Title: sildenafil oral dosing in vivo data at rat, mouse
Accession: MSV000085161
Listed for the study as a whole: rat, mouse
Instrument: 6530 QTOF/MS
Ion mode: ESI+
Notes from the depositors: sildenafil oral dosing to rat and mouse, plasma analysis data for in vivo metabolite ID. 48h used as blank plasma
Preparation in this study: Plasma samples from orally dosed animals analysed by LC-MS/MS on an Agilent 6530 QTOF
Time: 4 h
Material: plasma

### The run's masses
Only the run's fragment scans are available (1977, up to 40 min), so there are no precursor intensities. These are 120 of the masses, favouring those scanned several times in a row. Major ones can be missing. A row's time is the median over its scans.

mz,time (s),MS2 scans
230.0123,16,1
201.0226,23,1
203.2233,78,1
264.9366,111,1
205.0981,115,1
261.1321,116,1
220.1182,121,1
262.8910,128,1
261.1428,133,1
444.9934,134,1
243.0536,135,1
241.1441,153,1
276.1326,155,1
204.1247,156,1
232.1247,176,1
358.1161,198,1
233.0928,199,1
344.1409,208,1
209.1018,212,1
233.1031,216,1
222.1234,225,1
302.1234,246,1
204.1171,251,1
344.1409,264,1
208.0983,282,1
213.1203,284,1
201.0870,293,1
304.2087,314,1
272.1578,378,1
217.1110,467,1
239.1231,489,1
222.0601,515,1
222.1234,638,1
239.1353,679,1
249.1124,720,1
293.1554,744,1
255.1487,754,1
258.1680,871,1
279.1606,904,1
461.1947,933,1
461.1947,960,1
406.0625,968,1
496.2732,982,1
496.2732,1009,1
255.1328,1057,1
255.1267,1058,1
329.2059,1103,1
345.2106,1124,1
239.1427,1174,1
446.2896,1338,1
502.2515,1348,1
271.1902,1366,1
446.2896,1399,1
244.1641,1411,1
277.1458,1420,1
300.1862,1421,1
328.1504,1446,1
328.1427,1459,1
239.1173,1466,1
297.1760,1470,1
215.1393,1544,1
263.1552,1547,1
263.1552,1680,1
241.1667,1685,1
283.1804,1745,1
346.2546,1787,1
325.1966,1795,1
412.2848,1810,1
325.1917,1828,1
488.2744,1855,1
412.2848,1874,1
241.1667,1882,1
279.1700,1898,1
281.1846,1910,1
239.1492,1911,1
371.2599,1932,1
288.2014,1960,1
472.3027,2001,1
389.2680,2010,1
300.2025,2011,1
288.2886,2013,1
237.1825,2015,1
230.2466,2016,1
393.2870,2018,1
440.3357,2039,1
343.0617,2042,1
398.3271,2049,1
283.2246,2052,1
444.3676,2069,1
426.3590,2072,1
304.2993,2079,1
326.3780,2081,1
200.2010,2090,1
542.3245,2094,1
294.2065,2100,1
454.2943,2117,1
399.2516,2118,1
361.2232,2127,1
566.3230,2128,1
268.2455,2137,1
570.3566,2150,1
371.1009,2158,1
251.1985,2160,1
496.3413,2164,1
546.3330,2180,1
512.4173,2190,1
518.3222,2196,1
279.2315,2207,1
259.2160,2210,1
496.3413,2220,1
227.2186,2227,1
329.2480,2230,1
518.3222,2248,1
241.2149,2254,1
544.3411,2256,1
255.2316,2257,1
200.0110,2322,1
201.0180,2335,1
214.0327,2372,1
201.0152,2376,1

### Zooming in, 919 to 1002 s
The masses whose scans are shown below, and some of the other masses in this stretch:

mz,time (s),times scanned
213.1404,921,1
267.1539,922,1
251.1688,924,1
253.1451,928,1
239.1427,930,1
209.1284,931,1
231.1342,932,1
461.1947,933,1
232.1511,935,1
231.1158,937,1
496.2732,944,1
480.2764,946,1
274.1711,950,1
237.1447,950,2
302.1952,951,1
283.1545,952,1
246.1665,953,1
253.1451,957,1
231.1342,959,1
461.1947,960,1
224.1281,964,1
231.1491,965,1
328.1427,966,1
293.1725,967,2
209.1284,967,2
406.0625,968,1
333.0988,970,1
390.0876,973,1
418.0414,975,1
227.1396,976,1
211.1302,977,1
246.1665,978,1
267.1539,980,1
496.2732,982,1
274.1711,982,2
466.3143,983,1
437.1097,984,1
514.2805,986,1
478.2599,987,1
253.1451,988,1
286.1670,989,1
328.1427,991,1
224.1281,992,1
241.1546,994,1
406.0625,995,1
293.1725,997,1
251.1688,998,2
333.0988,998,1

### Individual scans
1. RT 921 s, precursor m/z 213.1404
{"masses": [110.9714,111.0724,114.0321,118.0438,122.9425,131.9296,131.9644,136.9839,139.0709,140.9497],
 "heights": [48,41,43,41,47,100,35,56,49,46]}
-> No confident formula. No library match.

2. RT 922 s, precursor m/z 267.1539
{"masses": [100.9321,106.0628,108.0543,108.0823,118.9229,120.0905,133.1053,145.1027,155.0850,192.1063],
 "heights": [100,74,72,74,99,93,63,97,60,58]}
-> No confident formula. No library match.

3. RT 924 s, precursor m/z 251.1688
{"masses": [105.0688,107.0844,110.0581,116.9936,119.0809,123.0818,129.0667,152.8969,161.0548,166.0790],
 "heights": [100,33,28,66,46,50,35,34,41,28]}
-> Small ions: 119.0809 C4H11N2O2+. No confident formula. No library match.

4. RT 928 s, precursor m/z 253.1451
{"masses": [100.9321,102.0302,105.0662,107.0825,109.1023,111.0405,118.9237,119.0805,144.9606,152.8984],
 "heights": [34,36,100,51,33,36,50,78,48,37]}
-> Ion formula probably C14H21O4+. The call may need more than this one scan. Some main peaks are unassigned, so the spectrum may be mixed.

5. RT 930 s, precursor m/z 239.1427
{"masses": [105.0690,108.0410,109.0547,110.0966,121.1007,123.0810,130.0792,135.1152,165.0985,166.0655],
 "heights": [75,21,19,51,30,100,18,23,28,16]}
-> No confident formula. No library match.

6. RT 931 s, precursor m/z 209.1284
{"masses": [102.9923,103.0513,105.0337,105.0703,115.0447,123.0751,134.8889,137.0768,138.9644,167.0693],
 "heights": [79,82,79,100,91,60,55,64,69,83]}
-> Assigned ions: 105.0703 C8H9+, 105.0337 C7H5O+, 103.0513 C3H7N2O2+. Ion formula probably C11H17N2O2+. Some main peaks are unassigned, so the spectrum may be mixed.

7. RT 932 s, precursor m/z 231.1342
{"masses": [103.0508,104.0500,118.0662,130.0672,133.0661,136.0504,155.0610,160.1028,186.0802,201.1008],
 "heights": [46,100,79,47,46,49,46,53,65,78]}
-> No confident formula. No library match.

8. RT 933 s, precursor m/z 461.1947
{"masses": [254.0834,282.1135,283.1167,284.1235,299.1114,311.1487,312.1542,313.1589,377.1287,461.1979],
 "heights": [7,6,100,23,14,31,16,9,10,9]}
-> No confident formula. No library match.

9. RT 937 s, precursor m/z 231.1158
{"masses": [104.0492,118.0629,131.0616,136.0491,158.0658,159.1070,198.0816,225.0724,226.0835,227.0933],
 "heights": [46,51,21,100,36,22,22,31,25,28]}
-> No confident formula. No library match.

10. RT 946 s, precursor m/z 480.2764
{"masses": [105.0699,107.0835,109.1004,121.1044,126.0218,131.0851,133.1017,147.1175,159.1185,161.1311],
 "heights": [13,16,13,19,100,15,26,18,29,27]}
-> Ion formula probably C26H42NO5S+. Likely class: Steroids and steroid derivatives.

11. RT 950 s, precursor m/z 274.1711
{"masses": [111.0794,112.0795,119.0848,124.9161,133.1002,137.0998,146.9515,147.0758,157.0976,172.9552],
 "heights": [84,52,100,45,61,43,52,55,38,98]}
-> No confident formula. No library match.

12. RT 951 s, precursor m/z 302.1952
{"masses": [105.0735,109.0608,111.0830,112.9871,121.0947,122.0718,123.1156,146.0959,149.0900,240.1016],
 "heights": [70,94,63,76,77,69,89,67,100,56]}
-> No confident formula. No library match.

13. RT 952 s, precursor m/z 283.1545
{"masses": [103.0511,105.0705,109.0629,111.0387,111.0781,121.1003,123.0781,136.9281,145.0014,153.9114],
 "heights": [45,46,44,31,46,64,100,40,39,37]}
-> Precursor loses C6H10O5 to 121.1003. Assigned ions: 121.1003 C9H13+, 105.0705 C8H9+. Ion formula probably C15H23O5+. Some main peaks are unassigned, so the spectrum may be mixed.

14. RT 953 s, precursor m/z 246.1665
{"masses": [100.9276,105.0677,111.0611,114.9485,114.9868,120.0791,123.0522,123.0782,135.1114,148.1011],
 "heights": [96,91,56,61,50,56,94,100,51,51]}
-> No confident formula. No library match.

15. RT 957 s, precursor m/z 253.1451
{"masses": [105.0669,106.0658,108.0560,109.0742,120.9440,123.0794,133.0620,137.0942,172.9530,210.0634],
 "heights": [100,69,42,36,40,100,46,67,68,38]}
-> Small ions: 106.0658 C7H8N+. No confident formula. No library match.

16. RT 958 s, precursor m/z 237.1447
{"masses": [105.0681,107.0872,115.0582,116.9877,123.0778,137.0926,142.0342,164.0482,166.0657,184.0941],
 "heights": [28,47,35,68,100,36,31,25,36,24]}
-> No confident formula. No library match.

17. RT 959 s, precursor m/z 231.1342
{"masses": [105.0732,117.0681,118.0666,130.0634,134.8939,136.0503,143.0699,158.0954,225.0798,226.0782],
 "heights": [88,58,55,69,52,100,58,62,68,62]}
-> No confident formula. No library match.

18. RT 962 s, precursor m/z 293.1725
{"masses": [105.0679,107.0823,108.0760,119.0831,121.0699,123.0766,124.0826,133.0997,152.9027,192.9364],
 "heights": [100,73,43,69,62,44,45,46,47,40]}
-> Ion formula probably C15H26NaO4+. Some main peaks are unassigned, so the spectrum may be mixed.

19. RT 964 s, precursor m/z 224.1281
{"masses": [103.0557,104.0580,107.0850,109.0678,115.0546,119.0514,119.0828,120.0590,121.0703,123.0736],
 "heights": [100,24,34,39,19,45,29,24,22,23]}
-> Fragment formulas: 115.0546 C9H7+, 107.0850 C8H11+. Ion formula probably C12H18NO3+. Some main peaks are unassigned, so the spectrum may be mixed.

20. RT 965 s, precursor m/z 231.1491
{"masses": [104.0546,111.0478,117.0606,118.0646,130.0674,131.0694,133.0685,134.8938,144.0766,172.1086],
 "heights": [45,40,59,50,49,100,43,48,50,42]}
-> Ion formula probably C14H19N2O+. This scan alone may not settle the call. Some main peaks are unassigned, so the spectrum may be mixed.

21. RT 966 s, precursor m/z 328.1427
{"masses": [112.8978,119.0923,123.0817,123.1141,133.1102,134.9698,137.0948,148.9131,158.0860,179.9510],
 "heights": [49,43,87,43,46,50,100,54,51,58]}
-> No confident formula. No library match.

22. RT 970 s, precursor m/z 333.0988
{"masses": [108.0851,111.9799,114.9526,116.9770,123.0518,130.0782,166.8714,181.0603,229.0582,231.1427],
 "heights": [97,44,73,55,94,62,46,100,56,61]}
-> No confident formula. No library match.

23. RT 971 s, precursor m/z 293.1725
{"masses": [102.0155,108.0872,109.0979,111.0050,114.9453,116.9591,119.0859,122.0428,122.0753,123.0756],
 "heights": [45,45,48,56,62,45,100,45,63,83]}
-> No confident formula. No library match.

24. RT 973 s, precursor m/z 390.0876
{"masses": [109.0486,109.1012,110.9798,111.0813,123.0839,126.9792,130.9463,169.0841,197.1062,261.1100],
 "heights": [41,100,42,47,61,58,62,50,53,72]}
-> Small ions: 111.0813 C7H11O+, 109.1012 C8H13+, 109.0486 C3H9O4+. No confident formula. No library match.

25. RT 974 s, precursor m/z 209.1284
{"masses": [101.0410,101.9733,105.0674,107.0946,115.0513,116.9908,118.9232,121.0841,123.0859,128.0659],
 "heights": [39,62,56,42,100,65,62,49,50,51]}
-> Ion formula probably C11H17N2O2+. Some main peaks are unassigned, so the spectrum may be mixed.

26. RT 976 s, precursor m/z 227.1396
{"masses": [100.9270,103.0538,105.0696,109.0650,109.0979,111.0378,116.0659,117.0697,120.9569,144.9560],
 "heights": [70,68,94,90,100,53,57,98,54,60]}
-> Ion formula probably C11H19N2O3+. The call may need more than this one scan. Some main peaks are unassigned, so the spectrum may be mixed.

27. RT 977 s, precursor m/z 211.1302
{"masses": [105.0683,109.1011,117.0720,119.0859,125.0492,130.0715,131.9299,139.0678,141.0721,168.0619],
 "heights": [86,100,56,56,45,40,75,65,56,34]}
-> No confident formula. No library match.

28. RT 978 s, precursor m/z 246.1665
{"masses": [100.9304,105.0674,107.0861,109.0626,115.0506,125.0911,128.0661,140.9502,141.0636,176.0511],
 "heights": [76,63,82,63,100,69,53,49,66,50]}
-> No confident formula. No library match.

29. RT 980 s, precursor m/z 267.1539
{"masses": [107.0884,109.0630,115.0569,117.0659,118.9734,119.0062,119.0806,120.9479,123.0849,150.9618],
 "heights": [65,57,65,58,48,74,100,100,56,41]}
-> Small ions: 119.0806 C4H11N2O2+. No confident formula. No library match.

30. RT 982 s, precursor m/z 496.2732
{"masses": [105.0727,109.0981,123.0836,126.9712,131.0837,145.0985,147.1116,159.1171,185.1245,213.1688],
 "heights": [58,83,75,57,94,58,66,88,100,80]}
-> Fragment formulas: 213.1688 C13H25S+, 159.1171 C12H15+, 105.0727 C5H13S+. Ion formula probably C26H42NO6S+.

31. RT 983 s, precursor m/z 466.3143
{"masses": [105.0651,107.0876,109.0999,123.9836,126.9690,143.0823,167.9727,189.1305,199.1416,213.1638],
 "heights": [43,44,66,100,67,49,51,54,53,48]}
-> Ion formula probably C26H44NO6+. This scan alone may not settle the call. Some main peaks are unassigned, so the spectrum may be mixed.

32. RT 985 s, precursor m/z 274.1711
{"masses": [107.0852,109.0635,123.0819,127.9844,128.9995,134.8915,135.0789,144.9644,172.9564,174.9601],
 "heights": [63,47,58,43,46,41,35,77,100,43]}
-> No confident formula. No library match.

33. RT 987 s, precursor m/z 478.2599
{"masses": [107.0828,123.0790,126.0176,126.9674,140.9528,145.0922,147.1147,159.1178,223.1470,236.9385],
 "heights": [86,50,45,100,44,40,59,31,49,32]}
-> Small ions: 159.1178 C12H15+. No confident formula. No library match.

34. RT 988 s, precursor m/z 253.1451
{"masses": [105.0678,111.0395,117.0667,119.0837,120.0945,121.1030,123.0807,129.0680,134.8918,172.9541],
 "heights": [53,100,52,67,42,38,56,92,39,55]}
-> Precursor loses C5H8O4 to 121.1030. Ion formula probably C14H21O4+. The call may need more than this one scan. Some main peaks are unassigned, so the spectrum may be mixed.

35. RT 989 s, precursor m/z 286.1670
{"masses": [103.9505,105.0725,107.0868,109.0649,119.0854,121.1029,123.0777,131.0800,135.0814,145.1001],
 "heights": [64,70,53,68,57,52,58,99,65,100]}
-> Small ions: 135.0814 C9H11O+, 119.0854 C9H11+, 107.0868 C8H11+. No confident formula. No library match.

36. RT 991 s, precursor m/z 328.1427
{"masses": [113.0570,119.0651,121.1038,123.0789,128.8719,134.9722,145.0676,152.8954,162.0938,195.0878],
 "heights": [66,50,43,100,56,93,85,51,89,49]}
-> No confident formula. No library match.

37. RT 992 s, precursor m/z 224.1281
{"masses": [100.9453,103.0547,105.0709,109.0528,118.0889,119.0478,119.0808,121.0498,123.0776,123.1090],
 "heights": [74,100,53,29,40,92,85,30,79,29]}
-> Assigned product ions: 105.0709 C8H9+, 103.0547 C8H7+. Ion formula probably C12H18NO3+. Some main peaks are unassigned, so the spectrum may be mixed.

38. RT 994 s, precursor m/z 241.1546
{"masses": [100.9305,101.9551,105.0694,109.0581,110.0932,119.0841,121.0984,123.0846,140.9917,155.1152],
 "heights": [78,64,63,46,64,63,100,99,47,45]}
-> Peaks explained: 121.0984 C4H13N2O2+, 105.0694 C8H9+. Ion formula probably C12H21N2O3+. Some main peaks are unassigned, so the spectrum may be mixed.

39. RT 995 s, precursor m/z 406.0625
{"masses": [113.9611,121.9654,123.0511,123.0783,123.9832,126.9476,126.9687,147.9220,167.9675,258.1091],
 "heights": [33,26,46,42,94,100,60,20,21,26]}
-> No confident formula. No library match.

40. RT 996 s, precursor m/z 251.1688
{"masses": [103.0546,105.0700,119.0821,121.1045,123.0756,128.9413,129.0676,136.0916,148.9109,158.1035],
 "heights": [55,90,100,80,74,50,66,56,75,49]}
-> No confident formula. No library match.

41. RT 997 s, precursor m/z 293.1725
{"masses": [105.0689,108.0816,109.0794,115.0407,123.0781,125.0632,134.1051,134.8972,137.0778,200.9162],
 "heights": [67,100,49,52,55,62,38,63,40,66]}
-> Small ions: 108.0816 C7H10N+. No confident formula. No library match.

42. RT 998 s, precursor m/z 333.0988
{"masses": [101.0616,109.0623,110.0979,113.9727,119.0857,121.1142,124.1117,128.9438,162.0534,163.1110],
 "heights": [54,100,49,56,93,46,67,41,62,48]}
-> Small ions: 124.1117 C8H14N+, 119.0857 C9H11+. No confident formula. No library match.

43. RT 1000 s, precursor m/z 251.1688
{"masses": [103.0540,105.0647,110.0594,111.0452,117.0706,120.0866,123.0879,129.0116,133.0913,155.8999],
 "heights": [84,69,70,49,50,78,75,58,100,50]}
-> Small ions: 105.0647 C3H9N2O2+. No confident formula. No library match.

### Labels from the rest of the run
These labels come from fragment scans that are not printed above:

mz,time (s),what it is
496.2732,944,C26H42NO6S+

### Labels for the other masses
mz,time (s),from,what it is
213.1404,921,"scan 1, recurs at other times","unknown (perhaps background, or a peak's tail)"
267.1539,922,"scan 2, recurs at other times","unknown (perhaps background, or a peak's tail)"
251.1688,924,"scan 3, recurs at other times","unknown (perhaps background, or a peak's tail)"
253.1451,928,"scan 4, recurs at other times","tentatively C14H21O4+ (the spectrum may be mixed) (perhaps background, or a peak's tail)"
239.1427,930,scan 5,unknown
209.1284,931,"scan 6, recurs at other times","tentatively C11H17N2O2+ (the spectrum may be mixed) (perhaps background, or a peak's tail)"
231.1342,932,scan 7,unknown
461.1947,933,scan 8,unknown
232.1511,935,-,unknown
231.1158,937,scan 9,unknown
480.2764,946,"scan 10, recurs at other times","tentatively C26H42NO5S+ (perhaps background, or a peak's tail)"
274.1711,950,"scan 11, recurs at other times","unknown (perhaps background, or a peak's tail)"
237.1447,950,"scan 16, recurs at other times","unknown (perhaps background, or a peak's tail)"
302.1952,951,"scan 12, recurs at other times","unknown (perhaps background, or a peak's tail)"
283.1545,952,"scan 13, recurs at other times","tentatively C15H23O5+ (the spectrum may be mixed) (perhaps background, or a peak's tail)"
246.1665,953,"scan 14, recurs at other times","unknown (perhaps background, or a peak's tail)"
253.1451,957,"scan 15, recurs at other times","unknown (perhaps background, or a peak's tail)"
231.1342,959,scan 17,unknown
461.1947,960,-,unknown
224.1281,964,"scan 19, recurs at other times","tentatively C12H18NO3+ (the spectrum may be mixed) (perhaps background, or a peak's tail)"
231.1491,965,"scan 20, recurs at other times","tentatively C14H19N2O+ (the spectrum may be mixed) (perhaps background, or a peak's tail)"
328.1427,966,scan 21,unknown
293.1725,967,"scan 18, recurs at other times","tentatively C15H26NaO4+ (the spectrum may be mixed) (perhaps background, or a peak's tail)"
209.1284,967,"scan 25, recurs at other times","tentatively C11H17N2O2+ (the spectrum may be mixed) (perhaps background, or a peak's tail)"
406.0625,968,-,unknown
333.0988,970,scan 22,unknown
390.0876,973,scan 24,unknown
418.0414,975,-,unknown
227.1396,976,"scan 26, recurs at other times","tentatively C11H19N2O3+ (the spectrum may be mixed) (perhaps background, or a peak's tail)"
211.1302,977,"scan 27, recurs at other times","unknown (perhaps background, or a peak's tail)"
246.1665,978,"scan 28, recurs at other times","unknown (perhaps background, or a peak's tail)"
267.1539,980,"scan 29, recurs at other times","unknown (perhaps background, or a peak's tail)"
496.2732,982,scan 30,tentatively C26H42NO6S+
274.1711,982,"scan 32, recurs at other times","unknown (perhaps background, or a peak's tail)"
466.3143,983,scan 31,tentatively C26H44NO6+ (the spectrum may be mixed)
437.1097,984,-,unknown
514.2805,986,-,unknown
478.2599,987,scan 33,unknown
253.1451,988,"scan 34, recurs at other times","tentatively C14H21O4+ (the spectrum may be mixed) (perhaps background, or a peak's tail)"
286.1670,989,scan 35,unknown
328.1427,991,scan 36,unknown
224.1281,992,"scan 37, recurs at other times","tentatively C12H18NO3+ (the spectrum may be mixed) (perhaps background, or a peak's tail)"
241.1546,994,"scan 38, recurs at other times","tentatively C12H21N2O3+ (the spectrum may be mixed) (perhaps background, or a peak's tail)"
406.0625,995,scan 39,unknown
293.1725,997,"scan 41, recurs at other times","unknown (perhaps background, or a peak's tail)"
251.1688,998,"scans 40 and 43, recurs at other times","unknown (perhaps background, or a peak's tail)"
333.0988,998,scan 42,unknown